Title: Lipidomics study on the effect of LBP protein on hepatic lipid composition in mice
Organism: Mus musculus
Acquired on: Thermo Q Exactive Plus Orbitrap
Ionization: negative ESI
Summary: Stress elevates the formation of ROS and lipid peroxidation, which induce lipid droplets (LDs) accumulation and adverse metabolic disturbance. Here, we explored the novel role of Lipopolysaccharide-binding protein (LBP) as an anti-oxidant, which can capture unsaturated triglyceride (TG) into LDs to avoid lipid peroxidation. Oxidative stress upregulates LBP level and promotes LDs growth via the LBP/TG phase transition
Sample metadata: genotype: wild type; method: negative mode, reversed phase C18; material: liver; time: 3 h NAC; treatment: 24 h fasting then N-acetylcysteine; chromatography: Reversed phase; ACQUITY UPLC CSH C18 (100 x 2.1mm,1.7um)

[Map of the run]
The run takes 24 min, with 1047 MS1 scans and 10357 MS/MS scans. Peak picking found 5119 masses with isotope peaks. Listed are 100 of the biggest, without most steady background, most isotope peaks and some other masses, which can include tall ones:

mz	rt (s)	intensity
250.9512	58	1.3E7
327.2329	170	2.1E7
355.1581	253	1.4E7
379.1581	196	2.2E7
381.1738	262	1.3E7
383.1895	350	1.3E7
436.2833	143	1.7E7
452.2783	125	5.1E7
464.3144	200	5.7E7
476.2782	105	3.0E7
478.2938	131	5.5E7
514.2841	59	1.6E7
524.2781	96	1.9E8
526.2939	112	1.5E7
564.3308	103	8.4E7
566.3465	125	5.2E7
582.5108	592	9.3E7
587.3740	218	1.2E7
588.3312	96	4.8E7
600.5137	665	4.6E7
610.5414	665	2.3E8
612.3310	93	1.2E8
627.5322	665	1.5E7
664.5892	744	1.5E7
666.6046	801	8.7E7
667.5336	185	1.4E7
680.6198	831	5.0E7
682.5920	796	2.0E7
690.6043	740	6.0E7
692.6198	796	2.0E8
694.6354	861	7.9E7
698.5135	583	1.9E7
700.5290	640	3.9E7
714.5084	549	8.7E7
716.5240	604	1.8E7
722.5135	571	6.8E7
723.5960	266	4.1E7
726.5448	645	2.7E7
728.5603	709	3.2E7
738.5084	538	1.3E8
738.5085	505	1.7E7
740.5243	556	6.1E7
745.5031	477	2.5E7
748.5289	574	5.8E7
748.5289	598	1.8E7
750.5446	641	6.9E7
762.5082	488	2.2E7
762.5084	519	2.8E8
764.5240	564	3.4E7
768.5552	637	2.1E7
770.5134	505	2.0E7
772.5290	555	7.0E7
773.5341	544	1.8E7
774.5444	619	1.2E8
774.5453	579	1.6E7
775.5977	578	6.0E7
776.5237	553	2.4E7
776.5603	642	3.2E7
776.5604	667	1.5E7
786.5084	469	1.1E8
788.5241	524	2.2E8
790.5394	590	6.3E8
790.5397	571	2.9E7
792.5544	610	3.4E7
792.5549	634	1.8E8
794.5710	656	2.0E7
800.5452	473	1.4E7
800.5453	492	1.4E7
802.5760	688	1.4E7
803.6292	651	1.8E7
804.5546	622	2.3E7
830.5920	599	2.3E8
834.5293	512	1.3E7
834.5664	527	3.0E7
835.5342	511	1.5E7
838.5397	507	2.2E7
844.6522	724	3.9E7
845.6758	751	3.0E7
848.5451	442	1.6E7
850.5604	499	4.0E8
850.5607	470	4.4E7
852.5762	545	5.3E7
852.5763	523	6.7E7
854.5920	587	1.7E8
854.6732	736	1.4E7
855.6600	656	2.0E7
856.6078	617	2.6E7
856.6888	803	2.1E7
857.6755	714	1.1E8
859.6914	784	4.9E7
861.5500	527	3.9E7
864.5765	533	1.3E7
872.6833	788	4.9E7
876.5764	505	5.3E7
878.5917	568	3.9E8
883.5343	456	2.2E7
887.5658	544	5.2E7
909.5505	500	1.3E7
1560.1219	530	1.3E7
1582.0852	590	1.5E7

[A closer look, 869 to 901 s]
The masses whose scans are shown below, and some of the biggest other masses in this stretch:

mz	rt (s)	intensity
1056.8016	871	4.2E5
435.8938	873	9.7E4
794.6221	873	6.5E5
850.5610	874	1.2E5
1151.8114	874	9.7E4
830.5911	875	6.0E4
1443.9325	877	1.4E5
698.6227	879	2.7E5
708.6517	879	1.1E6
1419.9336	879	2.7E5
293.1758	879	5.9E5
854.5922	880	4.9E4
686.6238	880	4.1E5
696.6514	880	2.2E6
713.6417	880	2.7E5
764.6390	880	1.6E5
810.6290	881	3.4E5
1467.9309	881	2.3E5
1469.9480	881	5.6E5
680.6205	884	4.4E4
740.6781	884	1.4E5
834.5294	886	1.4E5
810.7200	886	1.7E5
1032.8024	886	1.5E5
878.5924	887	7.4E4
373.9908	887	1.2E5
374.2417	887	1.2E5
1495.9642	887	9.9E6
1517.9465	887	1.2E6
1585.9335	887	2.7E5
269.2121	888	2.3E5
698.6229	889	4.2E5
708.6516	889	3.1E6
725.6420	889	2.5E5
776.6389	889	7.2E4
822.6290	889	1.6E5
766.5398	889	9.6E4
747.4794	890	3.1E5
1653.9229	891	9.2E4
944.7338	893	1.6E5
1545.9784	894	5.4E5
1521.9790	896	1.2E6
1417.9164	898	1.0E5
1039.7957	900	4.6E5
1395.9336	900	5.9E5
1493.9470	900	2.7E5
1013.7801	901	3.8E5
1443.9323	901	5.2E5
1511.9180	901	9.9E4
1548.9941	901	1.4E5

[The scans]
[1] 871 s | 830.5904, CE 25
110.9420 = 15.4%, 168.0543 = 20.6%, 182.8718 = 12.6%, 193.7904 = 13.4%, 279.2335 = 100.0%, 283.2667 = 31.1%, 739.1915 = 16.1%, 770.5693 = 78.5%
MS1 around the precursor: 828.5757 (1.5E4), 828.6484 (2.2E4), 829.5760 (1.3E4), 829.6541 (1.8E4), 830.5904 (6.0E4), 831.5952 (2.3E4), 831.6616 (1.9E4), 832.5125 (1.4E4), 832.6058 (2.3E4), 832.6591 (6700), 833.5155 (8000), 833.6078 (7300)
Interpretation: Probably PC 36:2, C44H84NO8P, as [M+HCOO]-. A better scan would help confirm this.
Assigned peaks: m/z 279.2335 C18H31O2-; m/z 770.5693 C43H81NO8P- (C2H4O2 lost)

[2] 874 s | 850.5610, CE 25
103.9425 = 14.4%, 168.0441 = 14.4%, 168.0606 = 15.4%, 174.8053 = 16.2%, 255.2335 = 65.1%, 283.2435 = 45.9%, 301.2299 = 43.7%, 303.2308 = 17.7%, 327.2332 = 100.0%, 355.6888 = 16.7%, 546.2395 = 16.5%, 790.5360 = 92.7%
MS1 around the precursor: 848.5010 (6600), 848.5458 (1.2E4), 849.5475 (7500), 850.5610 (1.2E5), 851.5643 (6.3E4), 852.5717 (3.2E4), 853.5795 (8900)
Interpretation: Fragments are those of a phosphatidylcholine. Mass fits PC 16:0_22:6, C46H80NO8P, as [M+HCOO]-. Double-bond positions are not determined.
Assigned peaks: m/z 255.2335 C16H31O2-; m/z 283.2435 C21H31-; m/z 327.2332 C22H31O2-

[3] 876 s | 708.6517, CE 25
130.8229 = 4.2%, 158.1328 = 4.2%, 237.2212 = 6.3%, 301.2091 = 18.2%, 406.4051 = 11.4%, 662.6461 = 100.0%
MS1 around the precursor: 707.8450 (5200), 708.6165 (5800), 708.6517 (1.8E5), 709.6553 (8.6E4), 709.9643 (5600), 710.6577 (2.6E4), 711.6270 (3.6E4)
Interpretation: Composition C44H86NO5-; not identified further. Likely class: Sphingolipids.
Assigned peaks: m/z 406.4051 C27H52NO-; m/z 662.6461 C43H84NO3- (CH2O2 lost)

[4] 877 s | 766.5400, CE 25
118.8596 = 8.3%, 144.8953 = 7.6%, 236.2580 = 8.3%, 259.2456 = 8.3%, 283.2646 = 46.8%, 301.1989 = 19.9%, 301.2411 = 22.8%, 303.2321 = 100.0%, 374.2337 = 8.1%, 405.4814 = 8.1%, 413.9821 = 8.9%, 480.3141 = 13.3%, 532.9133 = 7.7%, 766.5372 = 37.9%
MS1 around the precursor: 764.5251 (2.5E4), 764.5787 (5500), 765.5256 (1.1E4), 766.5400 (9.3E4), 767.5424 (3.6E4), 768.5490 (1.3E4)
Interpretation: Ion C43H77NO8P-, likely [M-H]- of C43H78NO8P; structure open.
Assigned peaks: m/z 283.2646 C18H35O2-; m/z 301.2411 C20H31NO-•; m/z 303.2321 C20H31O2-; m/z 374.2337 C22H32NO4-; m/z 766.5372 C43H77NO8P- precursor

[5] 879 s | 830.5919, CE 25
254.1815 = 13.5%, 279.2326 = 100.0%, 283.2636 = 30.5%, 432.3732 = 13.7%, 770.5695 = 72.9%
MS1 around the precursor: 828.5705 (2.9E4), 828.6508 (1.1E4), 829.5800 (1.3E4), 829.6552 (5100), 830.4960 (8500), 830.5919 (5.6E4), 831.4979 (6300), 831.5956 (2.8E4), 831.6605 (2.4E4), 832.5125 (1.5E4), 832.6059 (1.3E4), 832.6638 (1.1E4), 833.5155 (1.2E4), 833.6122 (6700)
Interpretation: [M+HCOO]- of PC 18:0_18:2, C44H84NO8P (rule-based lipid annotation). Double-bond positions are not determined.
Assigned peaks: m/z 279.2326 C18H31O2-; m/z 283.2636 C18H35O2-; m/z 770.5695 C43H81NO8P- (C2H4O2 lost)

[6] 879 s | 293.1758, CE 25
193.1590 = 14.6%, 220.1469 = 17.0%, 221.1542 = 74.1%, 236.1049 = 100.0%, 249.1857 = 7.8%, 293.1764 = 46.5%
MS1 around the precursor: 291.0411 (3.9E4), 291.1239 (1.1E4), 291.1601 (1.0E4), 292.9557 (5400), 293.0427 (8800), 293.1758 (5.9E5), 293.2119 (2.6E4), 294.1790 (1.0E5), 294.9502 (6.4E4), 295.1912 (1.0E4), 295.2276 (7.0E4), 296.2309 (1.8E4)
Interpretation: Composition C17H25O4-; not identified further.
Assigned peaks: m/z 193.1590 C13H21O- (C4H4O3 lost); m/z 220.1469 C14H20O2-•; m/z 221.1542 C14H21O2- (C3H4O2 lost); m/z 236.1049 C13H16O4-•; m/z 249.1857 C16H25O2- (CO2 lost); m/z 293.1764 C17H25O4- precursor

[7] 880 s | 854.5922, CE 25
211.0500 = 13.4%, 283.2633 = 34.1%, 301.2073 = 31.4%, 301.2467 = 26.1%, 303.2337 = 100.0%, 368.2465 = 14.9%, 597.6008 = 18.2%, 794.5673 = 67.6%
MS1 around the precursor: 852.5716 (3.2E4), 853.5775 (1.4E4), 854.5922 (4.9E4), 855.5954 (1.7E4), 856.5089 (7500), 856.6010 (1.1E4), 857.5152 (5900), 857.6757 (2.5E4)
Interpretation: Fragments are those of a phosphatidylcholine. Mass fits PC 18:0_20:4, C46H84NO8P, as [M+HCOO]-. Double-bond positions are not determined.
Assigned peaks: m/z 283.2633 C18H35O2-

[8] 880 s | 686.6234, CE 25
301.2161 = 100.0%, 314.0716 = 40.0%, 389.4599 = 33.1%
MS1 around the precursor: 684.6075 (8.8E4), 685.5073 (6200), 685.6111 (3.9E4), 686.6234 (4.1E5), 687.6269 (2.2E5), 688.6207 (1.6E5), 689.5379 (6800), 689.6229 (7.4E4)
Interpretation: Tentative composition C42H85ClNO3-. Another ion of the same compound would help confirm this.

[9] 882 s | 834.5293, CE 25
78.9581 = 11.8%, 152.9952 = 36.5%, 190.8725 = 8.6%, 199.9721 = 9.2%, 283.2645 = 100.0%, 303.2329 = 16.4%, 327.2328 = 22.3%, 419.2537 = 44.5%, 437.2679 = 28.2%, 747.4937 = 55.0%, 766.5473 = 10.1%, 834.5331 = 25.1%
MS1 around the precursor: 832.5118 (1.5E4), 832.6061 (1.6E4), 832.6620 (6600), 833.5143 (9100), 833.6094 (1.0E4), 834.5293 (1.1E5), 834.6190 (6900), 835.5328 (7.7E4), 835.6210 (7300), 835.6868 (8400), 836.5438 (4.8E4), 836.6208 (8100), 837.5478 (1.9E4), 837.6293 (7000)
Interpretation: [M-H]- of PS 18:0_22:6, C46H78NO10P (rule-based lipid annotation).
Assigned peaks: m/z 78.9581 O3P-; m/z 152.9952 C3H6O5P-; m/z 283.2645 C18H35O2-; m/z 303.2329 C20H31O2-; m/z 327.2328 C22H31O2-; m/z 437.2679 C21H42O7P-; m/z 834.5331 C46H77NO10P- precursor

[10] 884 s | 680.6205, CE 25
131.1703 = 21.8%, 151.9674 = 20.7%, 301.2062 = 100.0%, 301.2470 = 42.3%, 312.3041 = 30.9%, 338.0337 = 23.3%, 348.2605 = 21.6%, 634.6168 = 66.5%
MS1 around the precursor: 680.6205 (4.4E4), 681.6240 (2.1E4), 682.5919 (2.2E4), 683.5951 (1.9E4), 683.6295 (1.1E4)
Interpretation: Tentative composition C42H82NO5-.

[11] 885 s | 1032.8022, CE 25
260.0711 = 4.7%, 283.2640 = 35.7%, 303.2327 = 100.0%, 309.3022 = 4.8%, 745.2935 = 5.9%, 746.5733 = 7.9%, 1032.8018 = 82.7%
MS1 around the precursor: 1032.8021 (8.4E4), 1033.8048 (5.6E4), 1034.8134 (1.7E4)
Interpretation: Ion C61H111NO9P-, likely [M-H]- of C61H112NO9P; structure open. Likely class: Glycerophospholipids.
Assigned peaks: m/z 260.0711 C17H10NO2-; m/z 283.2640 C18H35O2-; m/z 303.2327 C20H31O2-; m/z 1032.8018 C61H111NO9P- precursor

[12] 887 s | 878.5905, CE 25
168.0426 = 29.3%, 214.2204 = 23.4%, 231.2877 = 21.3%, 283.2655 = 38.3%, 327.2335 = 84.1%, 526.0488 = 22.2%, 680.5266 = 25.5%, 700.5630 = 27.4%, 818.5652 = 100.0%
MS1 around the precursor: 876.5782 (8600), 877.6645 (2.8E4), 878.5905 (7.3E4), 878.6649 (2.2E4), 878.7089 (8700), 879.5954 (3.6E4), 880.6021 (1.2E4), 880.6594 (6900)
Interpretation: Fragments are those of a phosphatidylcholine. Mass fits PC 18:0_22:6, C48H84NO8P, as [M+HCOO]-.
Assigned peaks: m/z 168.0426 C4H11NO4P-; m/z 327.2335 C22H31O2-; m/z 680.5266 C43H70NO5- (C6H15O5P lost); m/z 700.5630 C40H79NO6P- (C9H6O4 lost)

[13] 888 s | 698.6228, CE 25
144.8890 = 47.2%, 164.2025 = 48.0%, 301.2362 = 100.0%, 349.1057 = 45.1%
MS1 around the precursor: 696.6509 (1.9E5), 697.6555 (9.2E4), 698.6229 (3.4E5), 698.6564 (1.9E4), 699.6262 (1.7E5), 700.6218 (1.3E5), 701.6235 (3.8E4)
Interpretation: Tentative composition C43H85ClNO3-. Another ion of the same compound would help confirm this. Much of the strong signal is not assigned to this ion.

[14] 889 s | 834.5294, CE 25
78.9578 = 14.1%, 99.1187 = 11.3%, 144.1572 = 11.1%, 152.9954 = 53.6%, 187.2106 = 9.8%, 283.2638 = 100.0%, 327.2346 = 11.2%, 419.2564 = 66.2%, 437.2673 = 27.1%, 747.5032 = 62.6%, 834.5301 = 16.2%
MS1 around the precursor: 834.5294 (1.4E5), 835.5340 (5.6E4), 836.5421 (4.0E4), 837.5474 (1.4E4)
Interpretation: Ion C46H77NO10P-, likely [M-H]- of C46H78NO10P; structure open.
Assigned peaks: m/z 99.1187 C7H15-; m/z 152.9954 C3H6O5P-; m/z 283.2638 C18H35O2-; m/z 419.2564 C21H40O6P-; m/z 437.2673 C21H42O7P-; m/z 834.5301 C46H77NO10P- precursor

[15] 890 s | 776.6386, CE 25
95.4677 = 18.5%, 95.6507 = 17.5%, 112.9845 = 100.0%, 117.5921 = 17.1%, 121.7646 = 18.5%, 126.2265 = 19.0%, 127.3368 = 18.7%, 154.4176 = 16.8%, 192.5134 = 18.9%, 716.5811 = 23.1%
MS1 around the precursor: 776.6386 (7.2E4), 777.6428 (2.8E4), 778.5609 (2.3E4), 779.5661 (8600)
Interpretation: Appears at about the same time as scan 13, and together they fit one molecule, C43H85NO3, as [M+Cl]- there and [M+CF3COO]- here. From this scan alone: Tentative composition C45H87NNaO7-. Another ion of the same compound would help confirm this. Much of the strong signal is not assigned to this ion.

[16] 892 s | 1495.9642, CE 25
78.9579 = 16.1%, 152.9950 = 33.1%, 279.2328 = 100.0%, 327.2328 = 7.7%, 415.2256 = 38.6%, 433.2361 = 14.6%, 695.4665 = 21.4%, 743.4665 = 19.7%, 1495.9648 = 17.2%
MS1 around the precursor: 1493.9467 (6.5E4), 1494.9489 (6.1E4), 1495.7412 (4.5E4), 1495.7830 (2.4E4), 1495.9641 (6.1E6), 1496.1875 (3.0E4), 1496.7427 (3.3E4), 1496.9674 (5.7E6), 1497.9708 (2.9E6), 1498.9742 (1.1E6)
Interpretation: Ion C85H141O17P2-, likely [M-H]- of C85H142O17P2; structure open.
Assigned peaks: m/z 152.9950 C3H6O5P-; m/z 279.2328 C18H31O2-; m/z 327.2328 C22H31O2-; m/z 415.2256 C21H36O6P-; m/z 433.2361 C21H38O7P-; m/z 1495.9648 C85H141O17P2- precursor

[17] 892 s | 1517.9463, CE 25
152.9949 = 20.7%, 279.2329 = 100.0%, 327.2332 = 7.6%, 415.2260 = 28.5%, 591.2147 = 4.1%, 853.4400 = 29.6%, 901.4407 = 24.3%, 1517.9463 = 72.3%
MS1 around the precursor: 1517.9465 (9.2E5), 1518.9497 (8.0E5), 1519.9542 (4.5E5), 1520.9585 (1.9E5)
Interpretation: Appears at about the same time as scan 16, and together they fit one molecule, C85H142O17P2, as [M-H]- there and [M+Na-2H]- here. Probably CL 76:12, C85H142O17P2, as [M+Na-2H]-. Another ion of the same compound would help confirm this.
Assigned peaks: m/z 279.2329 C18H31O2-; m/z 327.2332 C22H31O2-; m/z 1517.9463 C85H140NaO17P2- precursor

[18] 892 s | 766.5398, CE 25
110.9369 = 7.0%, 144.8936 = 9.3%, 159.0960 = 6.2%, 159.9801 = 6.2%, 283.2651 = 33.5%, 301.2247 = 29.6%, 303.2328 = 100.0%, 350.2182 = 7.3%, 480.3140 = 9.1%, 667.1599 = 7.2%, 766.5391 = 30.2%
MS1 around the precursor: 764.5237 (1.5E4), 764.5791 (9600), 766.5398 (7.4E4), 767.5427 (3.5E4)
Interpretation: Ion C43H77NO8P-, likely [M-H]- of C43H78NO8P; structure open. Likely class: Glycerophospholipids.
Assigned peaks: m/z 159.9801 C4H3NO4P-; m/z 303.2328 C20H31O2-; m/z 766.5391 C43H77NO8P- precursor

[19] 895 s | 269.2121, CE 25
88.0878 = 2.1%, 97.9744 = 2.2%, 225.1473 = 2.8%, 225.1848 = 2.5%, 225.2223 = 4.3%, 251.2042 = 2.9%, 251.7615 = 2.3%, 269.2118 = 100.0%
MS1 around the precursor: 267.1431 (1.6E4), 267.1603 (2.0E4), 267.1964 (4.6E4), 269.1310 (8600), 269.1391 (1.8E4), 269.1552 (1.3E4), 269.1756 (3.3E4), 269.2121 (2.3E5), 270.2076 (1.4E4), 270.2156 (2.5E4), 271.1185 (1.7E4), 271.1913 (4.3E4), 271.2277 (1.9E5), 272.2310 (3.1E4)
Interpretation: Tentative composition C16H29O3-.

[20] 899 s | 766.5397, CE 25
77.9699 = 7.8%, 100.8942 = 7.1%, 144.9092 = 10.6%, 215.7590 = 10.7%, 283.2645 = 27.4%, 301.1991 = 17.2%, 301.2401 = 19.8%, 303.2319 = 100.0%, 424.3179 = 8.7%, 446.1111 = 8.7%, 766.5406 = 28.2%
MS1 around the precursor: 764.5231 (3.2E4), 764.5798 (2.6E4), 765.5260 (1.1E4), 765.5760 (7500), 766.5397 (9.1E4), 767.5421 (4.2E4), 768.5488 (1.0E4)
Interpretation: Ion C43H77NO8P-, likely [M-H]- of C43H78NO8P; structure open. Likely class: Glycerophospholipids.
Assigned peaks: m/z 283.2645 C18H35O2-; m/z 301.2401 C20H31NO-•; m/z 303.2319 C20H31O2-; m/z 766.5406 C43H77NO8P- precursor

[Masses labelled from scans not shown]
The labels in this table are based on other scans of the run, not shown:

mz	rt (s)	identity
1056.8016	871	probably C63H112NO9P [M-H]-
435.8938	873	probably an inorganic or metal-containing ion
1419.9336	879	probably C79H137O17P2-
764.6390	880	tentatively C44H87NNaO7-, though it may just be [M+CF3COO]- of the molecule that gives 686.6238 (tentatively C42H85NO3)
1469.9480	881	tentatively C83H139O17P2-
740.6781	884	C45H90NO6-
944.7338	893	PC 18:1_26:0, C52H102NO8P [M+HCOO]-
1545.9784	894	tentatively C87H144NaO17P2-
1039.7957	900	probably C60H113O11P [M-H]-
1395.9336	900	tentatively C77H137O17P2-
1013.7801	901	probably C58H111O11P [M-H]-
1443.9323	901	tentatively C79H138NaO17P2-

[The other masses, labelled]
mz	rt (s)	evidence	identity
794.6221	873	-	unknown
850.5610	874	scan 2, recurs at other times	PC 16:0_22:6, C46H80NO8P [M+HCOO]- (perhaps background, or a peak's tail)
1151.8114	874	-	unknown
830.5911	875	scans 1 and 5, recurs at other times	likely PC 36:2, C44H84NO8P [M+HCOO]- (perhaps background, or a peak's tail)
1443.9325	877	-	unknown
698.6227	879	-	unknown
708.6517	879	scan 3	C44H86NO5-
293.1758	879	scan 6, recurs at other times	C17H25O4- (perhaps background, or a peak's tail)
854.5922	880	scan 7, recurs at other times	PC 18:0_20:4, C46H84NO8P [M+HCOO]- (perhaps background, or a peak's tail)
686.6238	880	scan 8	tentatively C42H85ClNO3-, which with 696.6514 and 713.6417 fits [M+Cl]- of C42H85NO3
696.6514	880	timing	probably [M+HCOO]- of the molecule that gives 686.6238 (tentatively C42H85NO3)
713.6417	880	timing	probably [M+NO3]- of the molecule that gives 686.6238 (tentatively C42H85NO3)
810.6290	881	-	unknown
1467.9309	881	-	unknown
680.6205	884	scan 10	tentatively C42H82NO5-
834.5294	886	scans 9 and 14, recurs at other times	PS 18:0_22:6, C46H78NO10P [M-H]- (perhaps background, or a peak's tail)
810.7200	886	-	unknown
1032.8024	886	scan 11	probably C61H112NO9P [M-H]-
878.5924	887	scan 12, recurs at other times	PC 18:0_22:6, C48H84NO8P [M+HCOO]- (perhaps background, or a peak's tail)
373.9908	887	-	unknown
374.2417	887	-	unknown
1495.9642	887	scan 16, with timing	probably [M-H]- of the molecule that gives 1517.9465 (likely CL 76:12)
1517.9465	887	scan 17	likely CL 76:12, C85H142O17P2 [M+Na-2H]-
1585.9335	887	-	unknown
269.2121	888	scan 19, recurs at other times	tentatively C16H29O3- (perhaps background, or a peak's tail)
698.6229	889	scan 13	tentatively C43H85ClNO3- (the spectrum may be mixed), which with 708.6516 and 725.6420 fits [M+Cl]- of C43H85NO3
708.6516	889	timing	probably [M+HCOO]- of the molecule that gives 698.6229 (tentatively C43H85NO3)
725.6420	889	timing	probably [M+NO3]- of the molecule that gives 698.6229 (tentatively C43H85NO3)
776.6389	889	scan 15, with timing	tentatively C45H87NNaO7- (the spectrum may be mixed), though it may just be [M+CF3COO]- of the molecule that gives 698.6229 (tentatively C43H85NO3)
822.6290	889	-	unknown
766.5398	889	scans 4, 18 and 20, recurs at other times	probably C43H78NO8P [M-H]- (perhaps background, or a peak's tail)
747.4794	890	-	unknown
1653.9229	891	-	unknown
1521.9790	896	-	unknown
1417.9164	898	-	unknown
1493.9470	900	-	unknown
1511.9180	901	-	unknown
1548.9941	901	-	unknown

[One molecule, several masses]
- At 880 s, 3 masses probably come from one molecule, C42H85NO3: 686.6238 [M+Cl]-, 696.6514 [M+HCOO]- and 713.6417 [M+NO3]-.
- At 887 s, 2 masses probably come from one molecule, likely CL 76:12 (C85H142O17P2): 1517.9465 [M+Na-2H]- and 1495.9642 [M-H]-.
- At 889 s, 3 masses probably come from one molecule, C43H85NO3: 698.6229 [M+Cl]-, 708.6516 [M+HCOO]- and 725.6420 [M+NO3]-.